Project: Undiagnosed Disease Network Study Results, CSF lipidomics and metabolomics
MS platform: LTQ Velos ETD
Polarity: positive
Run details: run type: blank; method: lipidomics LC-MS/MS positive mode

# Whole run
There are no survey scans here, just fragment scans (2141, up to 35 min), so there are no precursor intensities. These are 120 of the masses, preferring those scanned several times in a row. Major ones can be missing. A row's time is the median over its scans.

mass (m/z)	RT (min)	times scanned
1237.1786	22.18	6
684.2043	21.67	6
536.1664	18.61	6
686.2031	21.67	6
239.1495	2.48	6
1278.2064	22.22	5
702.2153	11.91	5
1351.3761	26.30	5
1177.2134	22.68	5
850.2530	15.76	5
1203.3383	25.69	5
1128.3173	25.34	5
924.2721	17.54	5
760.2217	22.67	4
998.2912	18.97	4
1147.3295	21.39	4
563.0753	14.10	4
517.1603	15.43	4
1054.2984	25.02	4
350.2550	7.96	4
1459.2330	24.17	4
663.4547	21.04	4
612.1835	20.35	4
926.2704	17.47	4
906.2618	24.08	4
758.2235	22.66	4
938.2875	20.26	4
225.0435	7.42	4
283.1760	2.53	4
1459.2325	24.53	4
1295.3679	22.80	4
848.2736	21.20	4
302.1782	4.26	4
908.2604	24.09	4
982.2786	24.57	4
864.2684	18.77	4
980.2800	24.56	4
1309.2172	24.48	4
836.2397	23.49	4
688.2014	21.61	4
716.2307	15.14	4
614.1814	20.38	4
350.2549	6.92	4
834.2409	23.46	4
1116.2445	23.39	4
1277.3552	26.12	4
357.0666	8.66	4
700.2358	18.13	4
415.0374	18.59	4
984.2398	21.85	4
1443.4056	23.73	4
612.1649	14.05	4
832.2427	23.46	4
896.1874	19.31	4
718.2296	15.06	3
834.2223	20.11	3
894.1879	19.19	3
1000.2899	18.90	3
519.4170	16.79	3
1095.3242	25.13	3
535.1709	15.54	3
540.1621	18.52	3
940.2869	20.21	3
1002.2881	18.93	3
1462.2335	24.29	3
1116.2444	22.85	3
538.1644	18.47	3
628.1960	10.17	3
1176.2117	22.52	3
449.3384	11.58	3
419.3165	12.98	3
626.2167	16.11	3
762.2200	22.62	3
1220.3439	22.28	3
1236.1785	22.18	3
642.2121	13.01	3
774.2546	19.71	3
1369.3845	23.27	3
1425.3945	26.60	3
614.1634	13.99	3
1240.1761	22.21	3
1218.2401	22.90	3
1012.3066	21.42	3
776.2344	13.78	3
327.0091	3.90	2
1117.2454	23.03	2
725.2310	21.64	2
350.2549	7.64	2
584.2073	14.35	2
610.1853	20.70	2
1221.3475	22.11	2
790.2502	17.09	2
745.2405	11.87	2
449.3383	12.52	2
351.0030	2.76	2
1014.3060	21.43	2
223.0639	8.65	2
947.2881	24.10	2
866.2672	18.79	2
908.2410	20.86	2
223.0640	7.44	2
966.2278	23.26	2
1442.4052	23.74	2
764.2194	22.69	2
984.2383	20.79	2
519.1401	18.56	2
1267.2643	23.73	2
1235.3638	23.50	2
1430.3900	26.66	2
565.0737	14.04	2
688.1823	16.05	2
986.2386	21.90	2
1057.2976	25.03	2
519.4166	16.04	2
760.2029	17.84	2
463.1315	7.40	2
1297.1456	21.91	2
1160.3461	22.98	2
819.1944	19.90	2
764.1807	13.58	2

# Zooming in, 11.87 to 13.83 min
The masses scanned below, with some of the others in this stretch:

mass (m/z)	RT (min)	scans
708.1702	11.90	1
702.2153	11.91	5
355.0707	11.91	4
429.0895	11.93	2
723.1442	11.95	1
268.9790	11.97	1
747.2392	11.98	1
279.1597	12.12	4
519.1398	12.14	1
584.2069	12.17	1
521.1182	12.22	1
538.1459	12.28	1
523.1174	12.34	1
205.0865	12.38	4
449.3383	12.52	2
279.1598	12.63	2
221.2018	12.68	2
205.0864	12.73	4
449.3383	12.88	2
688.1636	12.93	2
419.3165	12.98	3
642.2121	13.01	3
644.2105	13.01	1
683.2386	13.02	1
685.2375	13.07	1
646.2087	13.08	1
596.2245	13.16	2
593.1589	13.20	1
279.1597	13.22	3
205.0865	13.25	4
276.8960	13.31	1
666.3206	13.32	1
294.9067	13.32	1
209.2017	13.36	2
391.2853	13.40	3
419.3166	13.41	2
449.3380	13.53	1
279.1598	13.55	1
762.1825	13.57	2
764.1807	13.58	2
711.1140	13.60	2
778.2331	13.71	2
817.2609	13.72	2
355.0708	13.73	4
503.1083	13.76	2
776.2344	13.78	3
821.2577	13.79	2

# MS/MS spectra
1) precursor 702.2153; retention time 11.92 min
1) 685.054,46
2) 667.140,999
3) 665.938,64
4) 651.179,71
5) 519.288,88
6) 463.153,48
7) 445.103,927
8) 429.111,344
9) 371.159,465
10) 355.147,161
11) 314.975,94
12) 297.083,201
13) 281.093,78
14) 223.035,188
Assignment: Reads as siloxane background ion. A better scan would help confirm this.

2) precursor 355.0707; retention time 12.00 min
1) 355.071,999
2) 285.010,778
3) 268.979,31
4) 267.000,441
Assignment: Reads as siloxane background ion.

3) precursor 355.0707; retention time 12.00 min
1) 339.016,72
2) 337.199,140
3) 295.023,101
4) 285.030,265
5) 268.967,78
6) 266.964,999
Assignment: Reads as siloxane background ion. A better scan would help confirm this.

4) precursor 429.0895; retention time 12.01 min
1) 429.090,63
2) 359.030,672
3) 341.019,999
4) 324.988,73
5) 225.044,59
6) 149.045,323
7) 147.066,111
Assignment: Reads as siloxane background ion.

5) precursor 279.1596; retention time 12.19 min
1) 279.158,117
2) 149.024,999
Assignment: Ion C16H23O4+, likely [M+H]+ of C16H22O4; structure open. Likely class: Benzene and substituted derivatives.
Possible structures for C16H22O4 [M+H]+ (probability):
  Diisobutyl phthalate, CC(C)COC(=O)c1ccccc1C(=O)OCC(C)C: 15%
  Octyl hydrogen phthalate, CCCCCCCCOC(=O)c1ccccc1C(=O)O: 6%
  Dibutyl phthalate, CCCCOC(=O)c1ccccc1C(=O)OCCCC: 6%
  something else: 73%

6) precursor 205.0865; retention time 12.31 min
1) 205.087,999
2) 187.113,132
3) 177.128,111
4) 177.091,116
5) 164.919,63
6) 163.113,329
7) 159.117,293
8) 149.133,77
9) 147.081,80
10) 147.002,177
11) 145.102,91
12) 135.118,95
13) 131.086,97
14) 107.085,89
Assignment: Ion formula probably C12H13O3+. A better scan would help confirm this.

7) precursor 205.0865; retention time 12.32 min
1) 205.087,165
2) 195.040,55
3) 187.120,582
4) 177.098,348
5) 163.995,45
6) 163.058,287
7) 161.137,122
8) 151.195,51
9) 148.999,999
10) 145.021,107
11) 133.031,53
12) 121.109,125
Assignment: Ion formula probably C12H13O3+. A better scan would help confirm this. Some main peaks are unassigned, so the spectrum may be mixed.

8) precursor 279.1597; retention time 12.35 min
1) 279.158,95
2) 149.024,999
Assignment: Tentatively Dibutyl phthalate, CCCCOC(=O)c1ccccc1C(=O)OCCCC or a related isomer (C16H22O4, [M+H]+).

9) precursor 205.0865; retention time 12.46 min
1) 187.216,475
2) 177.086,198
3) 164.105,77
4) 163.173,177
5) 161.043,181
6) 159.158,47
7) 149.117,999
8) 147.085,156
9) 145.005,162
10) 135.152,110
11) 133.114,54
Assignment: Ion formula probably C12H13O3+. A better scan would help confirm this. Some main peaks are unassigned, so the spectrum may be mixed.

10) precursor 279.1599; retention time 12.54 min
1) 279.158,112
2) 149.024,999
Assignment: Ion C16H23O4+, likely [M+H]+ of C16H22O4; structure open.
Possible structures for C16H22O4 [M+H]+ (probability):
  Dibutyl phthalate, CCCCOC(=O)c1ccccc1C(=O)OCCCC: 26%
  Octyl hydrogen phthalate, CCCCCCCCOC(=O)c1ccccc1C(=O)O: 5%
  Diisobutyl phthalate, CC(C)COC(=O)c1ccccc1C(=O)OCC(C)C: 5%
  something else: 64%

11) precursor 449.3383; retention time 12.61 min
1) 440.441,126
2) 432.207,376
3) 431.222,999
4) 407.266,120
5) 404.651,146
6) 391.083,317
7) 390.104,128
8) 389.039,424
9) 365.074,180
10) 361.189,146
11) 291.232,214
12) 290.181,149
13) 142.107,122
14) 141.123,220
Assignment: Ion formula probably C26H45N2O4+. A better scan would help confirm this.

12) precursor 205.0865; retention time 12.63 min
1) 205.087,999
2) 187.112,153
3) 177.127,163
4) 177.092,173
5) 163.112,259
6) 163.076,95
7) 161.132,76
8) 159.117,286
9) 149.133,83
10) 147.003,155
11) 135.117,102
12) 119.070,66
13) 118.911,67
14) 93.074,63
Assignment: Ion formula probably C12H13O3+. A better scan would help confirm this.

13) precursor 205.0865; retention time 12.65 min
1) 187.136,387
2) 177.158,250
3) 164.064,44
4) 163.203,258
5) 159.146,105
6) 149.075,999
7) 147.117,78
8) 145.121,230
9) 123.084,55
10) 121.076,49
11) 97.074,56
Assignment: Ion formula probably C12H13O3+. A better scan would help confirm this. Some main peaks are unassigned, so the spectrum may be mixed.

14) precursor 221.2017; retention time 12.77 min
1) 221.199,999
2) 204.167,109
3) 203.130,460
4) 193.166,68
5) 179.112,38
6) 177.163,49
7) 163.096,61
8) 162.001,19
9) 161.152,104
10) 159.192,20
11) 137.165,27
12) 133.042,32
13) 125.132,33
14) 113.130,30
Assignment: Ion formula probably C14H25N2+. A better scan would help confirm this.

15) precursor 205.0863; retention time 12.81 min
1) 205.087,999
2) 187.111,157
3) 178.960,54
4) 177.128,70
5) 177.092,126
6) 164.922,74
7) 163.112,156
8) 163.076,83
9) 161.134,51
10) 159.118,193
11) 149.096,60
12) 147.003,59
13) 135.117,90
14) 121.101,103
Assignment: Ion formula probably C12H13O3+. A better scan would help confirm this.

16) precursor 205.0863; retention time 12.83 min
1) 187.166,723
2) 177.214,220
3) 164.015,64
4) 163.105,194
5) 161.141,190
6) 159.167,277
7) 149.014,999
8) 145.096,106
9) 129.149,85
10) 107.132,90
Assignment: Ion formula probably C12H13O3+. A better scan would help confirm this. Some main peaks are unassigned, so the spectrum may be mixed.

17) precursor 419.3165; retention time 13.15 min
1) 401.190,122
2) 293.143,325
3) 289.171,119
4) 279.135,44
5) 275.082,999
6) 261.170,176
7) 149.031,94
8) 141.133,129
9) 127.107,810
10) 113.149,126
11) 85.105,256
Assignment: Composition C26H43O4+; not identified further. A better scan would help confirm this. Some main peaks are unassigned, so the spectrum may be mixed.

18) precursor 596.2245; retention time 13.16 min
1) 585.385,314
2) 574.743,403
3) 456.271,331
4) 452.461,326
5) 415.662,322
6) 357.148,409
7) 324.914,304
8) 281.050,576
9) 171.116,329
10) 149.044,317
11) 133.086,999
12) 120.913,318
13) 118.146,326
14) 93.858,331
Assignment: Reads as siloxane background ion. A better scan would help confirm this.

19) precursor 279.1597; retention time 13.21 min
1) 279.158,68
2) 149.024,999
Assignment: Tentatively Dibutyl phthalate, CCCCOC(=O)c1ccccc1C(=O)OCCCC or a related isomer (C16H22O4, [M+H]+). Likely class: Benzene and substituted derivatives.

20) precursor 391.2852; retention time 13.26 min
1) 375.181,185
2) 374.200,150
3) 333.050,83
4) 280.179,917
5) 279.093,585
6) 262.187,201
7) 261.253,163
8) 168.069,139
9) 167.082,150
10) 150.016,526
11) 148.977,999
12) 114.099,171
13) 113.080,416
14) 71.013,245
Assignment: Ion formula probably C24H39O4+. A better scan would help confirm this. Some main peaks are unassigned, so the spectrum may be mixed.

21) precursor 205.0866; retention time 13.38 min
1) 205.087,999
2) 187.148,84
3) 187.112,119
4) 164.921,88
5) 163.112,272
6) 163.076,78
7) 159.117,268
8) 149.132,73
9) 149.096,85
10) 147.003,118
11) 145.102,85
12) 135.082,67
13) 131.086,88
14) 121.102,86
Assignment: Ion formula probably C12H13O3+. A better scan would help confirm this.

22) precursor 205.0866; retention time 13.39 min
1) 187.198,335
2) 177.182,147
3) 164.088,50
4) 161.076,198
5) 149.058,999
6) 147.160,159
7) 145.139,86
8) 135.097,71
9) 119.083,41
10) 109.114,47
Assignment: Ion formula probably C12H13O3+. A better scan would help confirm this.

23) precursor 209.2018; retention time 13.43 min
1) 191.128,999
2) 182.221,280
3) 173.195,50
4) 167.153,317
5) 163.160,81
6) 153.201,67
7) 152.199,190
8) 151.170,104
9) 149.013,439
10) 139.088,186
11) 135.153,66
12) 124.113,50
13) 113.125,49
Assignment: Small ions: 124.113 C8H14N+.

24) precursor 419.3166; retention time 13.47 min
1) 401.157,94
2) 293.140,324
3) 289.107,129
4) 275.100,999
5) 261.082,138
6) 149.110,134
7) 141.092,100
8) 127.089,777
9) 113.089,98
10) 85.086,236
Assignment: Composition C26H43O4+; not identified further. A better scan would help confirm this. Some main peaks are unassigned, so the spectrum may be mixed.

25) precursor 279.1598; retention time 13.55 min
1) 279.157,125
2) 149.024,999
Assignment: Ion C16H23O4+, likely [M+H]+ of C16H22O4; structure open. Likely class: Benzene and substituted derivatives.
Possible structures for C16H22O4 [M+H]+ (probability):
  Dibutyl phthalate, CCCCOC(=O)c1ccccc1C(=O)OCCCC: 16%
  Diisobutyl phthalate, CC(C)COC(=O)c1ccccc1C(=O)OCC(C)C: 5%
  Octyl hydrogen phthalate, CCCCCCCCOC(=O)c1ccccc1C(=O)O: 5%
  something else: 74%

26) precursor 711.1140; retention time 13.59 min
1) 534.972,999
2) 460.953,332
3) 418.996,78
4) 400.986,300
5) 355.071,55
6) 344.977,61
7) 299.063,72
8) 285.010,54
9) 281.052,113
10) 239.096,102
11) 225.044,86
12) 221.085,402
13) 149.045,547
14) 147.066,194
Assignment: Reads as siloxane background ion.

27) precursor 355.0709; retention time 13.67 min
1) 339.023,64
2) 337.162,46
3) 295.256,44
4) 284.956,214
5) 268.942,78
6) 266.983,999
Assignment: Reads as inorganic or metal-containing ion.

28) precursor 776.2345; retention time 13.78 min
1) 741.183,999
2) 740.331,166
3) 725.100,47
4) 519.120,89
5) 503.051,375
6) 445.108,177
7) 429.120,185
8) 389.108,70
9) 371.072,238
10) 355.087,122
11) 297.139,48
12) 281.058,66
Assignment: Reads as siloxane background ion. A better scan would help confirm this.

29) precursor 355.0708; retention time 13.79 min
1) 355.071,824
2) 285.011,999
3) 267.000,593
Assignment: Reads as siloxane background ion.

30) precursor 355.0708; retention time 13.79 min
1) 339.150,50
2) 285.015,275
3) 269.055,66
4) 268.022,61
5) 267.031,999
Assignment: Reads as siloxane background ion. A better scan would help confirm this.

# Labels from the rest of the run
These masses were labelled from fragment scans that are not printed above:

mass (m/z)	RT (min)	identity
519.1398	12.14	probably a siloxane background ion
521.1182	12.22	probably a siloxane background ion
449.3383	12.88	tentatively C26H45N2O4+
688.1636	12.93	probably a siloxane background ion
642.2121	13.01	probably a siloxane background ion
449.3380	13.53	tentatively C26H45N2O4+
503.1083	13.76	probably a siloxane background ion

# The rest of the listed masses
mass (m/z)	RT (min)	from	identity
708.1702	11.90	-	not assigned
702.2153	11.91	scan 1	probably a siloxane background ion
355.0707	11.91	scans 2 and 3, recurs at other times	probably a siloxane background ion (perhaps background, or a peak's tail)
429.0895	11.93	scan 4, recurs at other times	probably a siloxane background ion (perhaps background, or a peak's tail)
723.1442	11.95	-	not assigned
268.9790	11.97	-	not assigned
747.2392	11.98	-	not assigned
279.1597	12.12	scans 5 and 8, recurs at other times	tentatively Dibutyl phthalate or an isomer, C16H22O4 [M+H]+, usually a lab contaminant (perhaps background, or a peak's tail)
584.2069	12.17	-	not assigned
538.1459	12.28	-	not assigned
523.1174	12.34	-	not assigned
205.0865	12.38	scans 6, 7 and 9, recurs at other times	tentatively C12H13O3+ (perhaps background, or a peak's tail)
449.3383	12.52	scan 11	tentatively C26H45N2O4+
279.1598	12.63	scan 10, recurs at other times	probably C16H22O4 [M+H]+ (perhaps background, or a peak's tail)
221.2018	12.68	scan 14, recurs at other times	tentatively C14H25N2+ (perhaps background, or a peak's tail)
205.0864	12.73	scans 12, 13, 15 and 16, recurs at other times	tentatively C12H13O3+ (perhaps background, or a peak's tail)
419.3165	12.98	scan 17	probably C26H43O4+ (the spectrum may be mixed)
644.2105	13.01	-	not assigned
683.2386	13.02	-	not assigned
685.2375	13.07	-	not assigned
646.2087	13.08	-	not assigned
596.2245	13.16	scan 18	probably a siloxane background ion
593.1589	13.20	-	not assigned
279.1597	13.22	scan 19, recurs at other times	tentatively Dibutyl phthalate or an isomer, C16H22O4 [M+H]+, usually a lab contaminant (perhaps background, or a peak's tail)
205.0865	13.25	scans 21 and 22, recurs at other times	tentatively C12H13O3+ (perhaps background, or a peak's tail)
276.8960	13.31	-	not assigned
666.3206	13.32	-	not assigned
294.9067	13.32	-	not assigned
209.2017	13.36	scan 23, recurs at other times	not assigned (perhaps background, or a peak's tail)
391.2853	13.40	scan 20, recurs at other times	tentatively C24H39O4+ (the spectrum may be mixed) (perhaps background, or a peak's tail)
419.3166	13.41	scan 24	probably C26H43O4+ (the spectrum may be mixed)
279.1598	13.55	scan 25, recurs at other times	probably C16H22O4 [M+H]+ (perhaps background, or a peak's tail)
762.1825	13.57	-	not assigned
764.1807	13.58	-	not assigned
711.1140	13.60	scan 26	probably a siloxane background ion
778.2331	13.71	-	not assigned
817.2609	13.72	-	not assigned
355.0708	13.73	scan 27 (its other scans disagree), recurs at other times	probably an inorganic or metal-containing ion (perhaps background, or a peak's tail)
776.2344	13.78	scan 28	probably a siloxane background ion
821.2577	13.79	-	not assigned